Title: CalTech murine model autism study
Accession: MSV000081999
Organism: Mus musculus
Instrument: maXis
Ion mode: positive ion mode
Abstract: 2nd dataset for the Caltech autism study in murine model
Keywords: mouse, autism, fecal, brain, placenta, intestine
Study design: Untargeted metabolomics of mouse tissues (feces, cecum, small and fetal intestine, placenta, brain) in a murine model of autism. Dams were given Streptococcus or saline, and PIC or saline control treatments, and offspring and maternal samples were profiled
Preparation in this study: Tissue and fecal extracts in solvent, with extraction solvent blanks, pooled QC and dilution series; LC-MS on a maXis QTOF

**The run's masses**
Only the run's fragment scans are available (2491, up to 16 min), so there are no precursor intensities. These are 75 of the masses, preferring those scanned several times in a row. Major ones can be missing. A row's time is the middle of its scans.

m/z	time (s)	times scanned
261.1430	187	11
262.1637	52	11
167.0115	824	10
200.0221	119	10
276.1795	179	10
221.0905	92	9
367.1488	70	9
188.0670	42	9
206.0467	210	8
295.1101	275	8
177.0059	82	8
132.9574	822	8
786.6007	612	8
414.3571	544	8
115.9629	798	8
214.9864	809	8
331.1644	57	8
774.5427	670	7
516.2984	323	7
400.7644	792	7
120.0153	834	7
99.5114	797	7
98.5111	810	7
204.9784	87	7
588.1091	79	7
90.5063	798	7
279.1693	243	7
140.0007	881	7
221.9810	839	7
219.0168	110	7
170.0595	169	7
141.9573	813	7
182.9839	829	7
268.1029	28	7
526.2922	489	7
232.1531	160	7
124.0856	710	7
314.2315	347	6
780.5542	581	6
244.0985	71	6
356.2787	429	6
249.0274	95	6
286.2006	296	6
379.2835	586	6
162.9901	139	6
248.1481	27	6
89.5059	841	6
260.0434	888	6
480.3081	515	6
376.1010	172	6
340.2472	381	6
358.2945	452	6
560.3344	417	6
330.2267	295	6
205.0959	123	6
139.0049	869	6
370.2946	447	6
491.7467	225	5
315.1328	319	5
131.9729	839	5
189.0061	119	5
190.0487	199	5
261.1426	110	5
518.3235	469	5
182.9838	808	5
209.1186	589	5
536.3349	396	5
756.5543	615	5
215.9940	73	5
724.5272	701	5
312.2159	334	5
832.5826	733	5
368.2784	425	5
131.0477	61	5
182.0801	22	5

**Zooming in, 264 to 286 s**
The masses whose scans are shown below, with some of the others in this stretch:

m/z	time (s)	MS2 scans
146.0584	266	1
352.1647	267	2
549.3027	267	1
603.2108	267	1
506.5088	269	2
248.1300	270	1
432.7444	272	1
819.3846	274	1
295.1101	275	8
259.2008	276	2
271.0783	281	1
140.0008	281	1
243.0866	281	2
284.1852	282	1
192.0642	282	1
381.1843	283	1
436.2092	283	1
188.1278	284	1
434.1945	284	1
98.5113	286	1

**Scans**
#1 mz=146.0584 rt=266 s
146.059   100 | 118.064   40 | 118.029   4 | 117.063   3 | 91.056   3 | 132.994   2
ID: Tentative composition C9H8NO+. This scan alone may not settle the call. Confidence 0.79.
Peak assignments:
  m/z 146.059 precursor
  m/z 118.064 C8H8N+ (CO lost)

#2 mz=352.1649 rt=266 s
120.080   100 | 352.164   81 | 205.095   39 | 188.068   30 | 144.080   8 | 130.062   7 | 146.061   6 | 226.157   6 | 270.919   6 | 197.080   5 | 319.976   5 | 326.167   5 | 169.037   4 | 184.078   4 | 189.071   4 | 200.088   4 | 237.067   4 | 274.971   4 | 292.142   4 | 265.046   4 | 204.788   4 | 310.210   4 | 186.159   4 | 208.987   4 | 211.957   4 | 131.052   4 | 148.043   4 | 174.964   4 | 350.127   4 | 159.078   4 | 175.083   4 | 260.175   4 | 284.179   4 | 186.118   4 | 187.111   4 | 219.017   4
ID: C20H21N3O3, [M+H]+: H-phe-trp-oh or an isomer (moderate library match). NC(Cc1ccccc1)C(=O)NC(Cc1c[nH]c2ccccc12)C(=O)O. (Carboxylic acids and derivatives).
Peak assignments:
  m/z 352.164 precursor
  m/z 205.095 C11H13N2O2+
  m/z 188.068 C11H10NO2+
  m/z 120.080 C8H10N+

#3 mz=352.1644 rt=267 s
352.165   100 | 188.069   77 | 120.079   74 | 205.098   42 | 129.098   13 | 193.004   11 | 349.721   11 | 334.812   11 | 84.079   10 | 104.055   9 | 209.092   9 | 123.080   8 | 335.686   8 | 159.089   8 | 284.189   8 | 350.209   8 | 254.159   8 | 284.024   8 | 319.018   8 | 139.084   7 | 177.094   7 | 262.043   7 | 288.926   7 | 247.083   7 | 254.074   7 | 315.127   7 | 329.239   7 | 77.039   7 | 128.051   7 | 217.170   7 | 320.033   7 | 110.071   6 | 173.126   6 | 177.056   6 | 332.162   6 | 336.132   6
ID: [M+H]+ of C20H21N3O3; probably H-phe-trp-oh, NC(Cc1ccccc1)C(=O)NC(Cc1c[nH]c2ccccc12)C(=O)O or a near isomer. Confidence 0.75. Likely class: Carboxylic acids and derivatives.
Chance of each structure for C20H21N3O3 [M+H]+:
  H-phe-trp-oh, NC(Cc1ccccc1)C(=O)NC(Cc1c[nH]c2ccccc12)C(=O)O 43%
  none of these 57%
Peak assignments:
  m/z 352.165 precursor
  m/z 336.132 C19H18N3O3+ (CH4 lost)
  m/z 247.083 C16H11N2O+
  m/z 209.092 C10H13N2O3+
  m/z 205.098 C16H13+
  m/z 188.069 C11H10NO2+
  m/z 123.080 C8H11O+
  m/z 120.079 C8H10N+
  m/z 110.071 C5H8N3+
  m/z 84.079 C5H10N+
  m/z 77.039 C6H5+

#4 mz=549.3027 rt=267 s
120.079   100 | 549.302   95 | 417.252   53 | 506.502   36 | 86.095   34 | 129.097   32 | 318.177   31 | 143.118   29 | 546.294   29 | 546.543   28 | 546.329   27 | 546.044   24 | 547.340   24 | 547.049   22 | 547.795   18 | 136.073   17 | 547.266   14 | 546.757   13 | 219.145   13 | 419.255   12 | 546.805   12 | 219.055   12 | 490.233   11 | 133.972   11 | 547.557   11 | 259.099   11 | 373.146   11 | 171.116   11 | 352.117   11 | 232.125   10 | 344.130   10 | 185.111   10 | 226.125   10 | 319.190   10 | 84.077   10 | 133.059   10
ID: Small ions: 171.116 C13H15+, 86.095 C5H12N+.

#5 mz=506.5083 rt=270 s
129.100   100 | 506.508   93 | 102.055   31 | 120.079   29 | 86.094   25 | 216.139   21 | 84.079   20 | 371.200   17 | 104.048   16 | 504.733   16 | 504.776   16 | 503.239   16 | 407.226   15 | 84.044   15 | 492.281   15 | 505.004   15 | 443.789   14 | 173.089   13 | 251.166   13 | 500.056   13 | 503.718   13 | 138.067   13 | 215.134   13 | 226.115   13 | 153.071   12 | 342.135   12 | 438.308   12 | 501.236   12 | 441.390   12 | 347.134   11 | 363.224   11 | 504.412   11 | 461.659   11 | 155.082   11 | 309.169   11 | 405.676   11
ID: Small ions: 102.055 C4H8NO2+, 84.079 C5H10N+, 84.044 C4H6NO+.

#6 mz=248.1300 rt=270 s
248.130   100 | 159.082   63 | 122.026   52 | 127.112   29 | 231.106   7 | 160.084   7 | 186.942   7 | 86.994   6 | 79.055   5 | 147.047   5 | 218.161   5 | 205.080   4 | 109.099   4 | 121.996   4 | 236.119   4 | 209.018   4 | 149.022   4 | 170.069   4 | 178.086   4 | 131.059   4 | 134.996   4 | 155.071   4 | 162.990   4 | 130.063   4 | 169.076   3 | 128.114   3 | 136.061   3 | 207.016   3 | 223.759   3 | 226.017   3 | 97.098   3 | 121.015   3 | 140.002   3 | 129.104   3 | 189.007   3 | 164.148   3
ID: Tentative composition C11H22NO3S+. Confidence 0.57. Likely class: Carboxylic acids and derivatives.
Peak assignments:
  m/z 248.130 precursor
  m/z 159.082 C8H15OS+ (C3H7NO2 lost)
  m/z 147.047 C6H11O2S+
  m/z 130.063 C9H8N+
  m/z 127.112 C8H15O+
  m/z 122.026 C3H8NO2S+
  m/z 79.055 C6H7+

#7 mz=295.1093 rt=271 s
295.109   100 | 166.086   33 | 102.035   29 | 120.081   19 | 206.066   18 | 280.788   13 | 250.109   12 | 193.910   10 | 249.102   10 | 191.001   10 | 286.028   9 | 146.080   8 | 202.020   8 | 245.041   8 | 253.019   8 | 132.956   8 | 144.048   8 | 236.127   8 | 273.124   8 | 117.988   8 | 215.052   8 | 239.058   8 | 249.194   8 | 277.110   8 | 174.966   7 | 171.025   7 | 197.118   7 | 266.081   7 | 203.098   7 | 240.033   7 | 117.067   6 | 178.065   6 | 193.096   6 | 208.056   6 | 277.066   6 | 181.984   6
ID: Tentative composition C14H19N2O3S+. This scan alone may not settle the call.

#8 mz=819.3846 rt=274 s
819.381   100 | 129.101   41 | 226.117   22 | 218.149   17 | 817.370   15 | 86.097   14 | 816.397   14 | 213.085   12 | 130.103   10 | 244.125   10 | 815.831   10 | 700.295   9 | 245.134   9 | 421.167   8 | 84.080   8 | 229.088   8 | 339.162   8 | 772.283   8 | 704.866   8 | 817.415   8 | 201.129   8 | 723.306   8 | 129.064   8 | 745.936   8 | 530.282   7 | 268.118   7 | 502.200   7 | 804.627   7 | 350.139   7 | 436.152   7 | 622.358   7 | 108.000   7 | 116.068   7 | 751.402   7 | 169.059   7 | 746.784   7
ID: Small ions: 86.097 C5H12N+, 84.080 C5H10N+.

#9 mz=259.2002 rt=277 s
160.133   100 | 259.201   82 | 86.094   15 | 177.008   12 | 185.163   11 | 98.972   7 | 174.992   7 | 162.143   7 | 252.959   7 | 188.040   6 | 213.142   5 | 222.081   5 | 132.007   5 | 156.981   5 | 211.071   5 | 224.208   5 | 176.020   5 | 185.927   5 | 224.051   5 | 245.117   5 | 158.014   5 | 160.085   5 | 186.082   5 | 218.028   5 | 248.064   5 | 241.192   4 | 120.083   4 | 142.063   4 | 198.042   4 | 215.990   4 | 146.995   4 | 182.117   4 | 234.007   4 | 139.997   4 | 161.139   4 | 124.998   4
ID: Tentative composition C13H27N2O3+. Confidence 0.59. Likely class: Carboxylic acids and derivatives.
Peak assignments:
  m/z 259.201 precursor
  m/z 185.163 C10H21N2O+ (C3H6O2 lost)
  m/z 182.117 C10H16NO2+
  m/z 160.133 C8H18NO2+ (C5H9NO lost)

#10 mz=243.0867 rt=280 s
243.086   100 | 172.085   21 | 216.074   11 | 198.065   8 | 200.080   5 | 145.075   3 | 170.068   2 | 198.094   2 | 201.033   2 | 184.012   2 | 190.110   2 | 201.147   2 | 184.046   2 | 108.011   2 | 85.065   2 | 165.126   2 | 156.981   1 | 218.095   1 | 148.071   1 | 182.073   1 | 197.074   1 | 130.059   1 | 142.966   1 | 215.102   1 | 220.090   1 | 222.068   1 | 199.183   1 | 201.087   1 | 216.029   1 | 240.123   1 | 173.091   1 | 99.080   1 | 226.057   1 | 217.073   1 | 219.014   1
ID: Tentatively lumichrome, Cc1cc2nc3[nH]c(=O)[nH]c(=O)c3nc2cc1C (C12H10N4O2, [M+H]+). Confidence 0.58. Likely class: Pteridines and derivatives.
Chance of each structure for C12H10N4O2 [M+H]+:
  lumichrome, Cc1cc2nc3[nH]c(=O)[nH]c(=O)c3nc2cc1C 58%
  none of these 42%
Peak assignments:
  m/z 243.086 precursor
  m/z 216.074 C11H10N3O2+ (HCN lost)
  m/z 200.080 C11H10N3O+ (HNCO lost)
  m/z 198.065 C11H8N3O+ (CH3NO lost)
  m/z 172.085 C10H10N3+ (C2HNO2 lost)
  m/z 145.075 C9H9N2+ (C3H2N2O2 lost)

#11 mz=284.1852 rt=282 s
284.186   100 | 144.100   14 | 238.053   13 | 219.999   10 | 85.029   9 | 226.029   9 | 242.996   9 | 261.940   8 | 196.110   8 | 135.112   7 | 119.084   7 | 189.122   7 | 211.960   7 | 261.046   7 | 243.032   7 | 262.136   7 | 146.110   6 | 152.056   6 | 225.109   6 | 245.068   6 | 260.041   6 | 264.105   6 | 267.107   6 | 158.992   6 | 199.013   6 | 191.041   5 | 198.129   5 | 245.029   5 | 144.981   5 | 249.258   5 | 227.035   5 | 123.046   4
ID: acylcarnitine; CAR 8:2; C15H25NO4; [M+H]+. Double-bond position and branching are not determined.
Peak assignments:
  m/z 284.186 precursor
  m/z 225.109 C12H17O4+ (C3H9N lost)
  m/z 196.110 C14H14N+
  m/z 144.100 C7H14NO2+
  m/z 119.084 C9H11+
  m/z 85.029 C4H5O2+

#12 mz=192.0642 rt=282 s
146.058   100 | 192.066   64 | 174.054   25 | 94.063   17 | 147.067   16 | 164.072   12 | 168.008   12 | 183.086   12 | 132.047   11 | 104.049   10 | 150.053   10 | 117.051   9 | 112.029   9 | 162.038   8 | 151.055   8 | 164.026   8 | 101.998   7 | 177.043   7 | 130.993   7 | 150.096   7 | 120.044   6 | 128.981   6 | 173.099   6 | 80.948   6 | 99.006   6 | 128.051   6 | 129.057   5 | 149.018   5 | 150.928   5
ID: Likely formula C10H9NO3 ([M+H]+, ion C10H10NO3+). Confidence 0.90.
Chance of each structure for C10H9NO3 [M+H]+:
  (2-oxo-2,3-dihydro-1H-indol-3-yl)acetic acid, O=C(O)CC1C(O)=Nc2ccccc21 10%
  2-oxo-1,2,3,4-tetrahydroquinoline-4-carboxylic acid, O=C(O)C1CC(O)=Nc2ccccc21 4%
  none of these 86%
Peak assignments:
  m/z 192.066 precursor
  m/z 174.054 C10H8NO2+ (H2O lost)
  m/z 150.053 C8H8NO2+ (C2H2O lost)
  m/z 146.058 C9H8NO+ (CH2O2 lost)
  m/z 120.044 C7H6NO+ (C3H4O2 lost)
  m/z 104.049 C7H6N+ (C3H4O3 lost)
  m/z 99.006 C4H3O3+ (C6H7N lost)

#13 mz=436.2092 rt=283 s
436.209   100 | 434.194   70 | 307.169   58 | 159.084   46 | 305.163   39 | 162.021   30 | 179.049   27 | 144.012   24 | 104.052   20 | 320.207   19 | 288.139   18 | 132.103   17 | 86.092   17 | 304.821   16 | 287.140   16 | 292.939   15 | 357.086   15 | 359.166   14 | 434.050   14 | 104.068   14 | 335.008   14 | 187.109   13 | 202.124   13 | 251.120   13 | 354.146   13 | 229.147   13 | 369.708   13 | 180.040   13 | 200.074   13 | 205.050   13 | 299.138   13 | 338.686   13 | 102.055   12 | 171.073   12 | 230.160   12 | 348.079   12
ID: Tentative composition C18H34N3O7S+. This scan alone may not settle the call. Confidence 0.72.
Peak assignments:
  m/z 436.209 precursor
  m/z 354.146 C16H24N3O4S+
  m/z 320.207 C15H30NO6+
  m/z 288.139 C17H22NOS+
  m/z 287.140 C13H23N2O3S+
  m/z 251.120 C9H19N2O6+
  m/z 202.124 C10H20NOS+
  m/z 180.040 C7H6N3O3+
  m/z 162.021 C5H8NO3S+
  m/z 104.052 C4H10NS+
  m/z 102.055 C4H8NO2+

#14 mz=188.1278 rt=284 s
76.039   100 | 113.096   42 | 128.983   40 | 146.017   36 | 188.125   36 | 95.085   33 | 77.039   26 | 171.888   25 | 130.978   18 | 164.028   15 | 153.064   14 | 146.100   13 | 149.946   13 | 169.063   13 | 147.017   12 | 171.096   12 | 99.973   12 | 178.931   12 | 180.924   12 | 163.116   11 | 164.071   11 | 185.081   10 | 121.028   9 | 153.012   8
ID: Tentatively N-Heptanoylglycine, CCCCCCC(=O)NCC(=O)O (C9H17NO3, [M+H]+).

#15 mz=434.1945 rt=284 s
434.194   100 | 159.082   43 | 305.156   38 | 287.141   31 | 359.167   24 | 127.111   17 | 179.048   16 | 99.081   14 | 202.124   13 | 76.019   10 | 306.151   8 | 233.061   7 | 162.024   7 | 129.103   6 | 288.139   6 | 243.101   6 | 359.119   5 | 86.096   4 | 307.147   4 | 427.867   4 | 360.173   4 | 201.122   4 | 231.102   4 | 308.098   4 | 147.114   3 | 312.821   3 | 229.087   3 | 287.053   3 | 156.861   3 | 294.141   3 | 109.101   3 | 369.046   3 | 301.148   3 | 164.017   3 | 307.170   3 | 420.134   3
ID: Likely formula C18H31N3O7S ([M+H]+, ion C18H32N3O7S+). Confidence 0.93. Likely class: Carboxylic acids and derivatives.
Chance of each structure for C18H31N3O7S [M+H]+:
  CCCCCC(=O)CCSCC(NC(=O)CCC(N)C(=O)O)C(=O)NCC(=O)O (in silico) 19%
  none of these 81%
Peak assignments:
  m/z 434.194 precursor
  m/z 288.139 C17H22NOS+
  m/z 287.141 C13H23N2O3S+
  m/z 233.061 C13H13O2S+
  m/z 231.102 C11H19O3S+
  m/z 229.087 C11H17O3S+
  m/z 202.124 C10H20NOS+
  m/z 201.122 C9H17N2O3+
  m/z 164.017 C4H6NO6+
  m/z 159.082 C8H15OS+
  m/z 127.111 C8H15O+
  m/z 109.101 C8H13+
  m/z 86.096 C5H12N+

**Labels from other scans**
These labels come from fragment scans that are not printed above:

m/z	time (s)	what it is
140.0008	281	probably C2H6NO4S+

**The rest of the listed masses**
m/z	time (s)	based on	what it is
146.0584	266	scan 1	tentatively C9H8NO+
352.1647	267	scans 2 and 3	likely H-phe-trp-oh or an isomer, C20H21N3O3 [M+H]+
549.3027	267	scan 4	unassigned
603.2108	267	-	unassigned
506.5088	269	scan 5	unassigned
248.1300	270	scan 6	tentatively C11H22NO3S+
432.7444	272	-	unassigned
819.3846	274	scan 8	unassigned
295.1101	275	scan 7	tentatively C14H19N2O3S+
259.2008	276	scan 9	tentatively C13H27N2O3+
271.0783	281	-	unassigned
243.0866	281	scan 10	tentatively lumichrome, C12H10N4O2 [M+H]+
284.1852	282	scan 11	CAR 8:2, C15H25NO4 [M+H]+
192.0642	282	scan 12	probably C10H9NO3 [M+H]+
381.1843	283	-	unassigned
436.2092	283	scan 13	tentatively C18H34N3O7S+
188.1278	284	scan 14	tentatively N-Heptanoylglycine, C9H17NO3 [M+H]+
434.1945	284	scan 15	probably C18H31N3O7S [M+H]+
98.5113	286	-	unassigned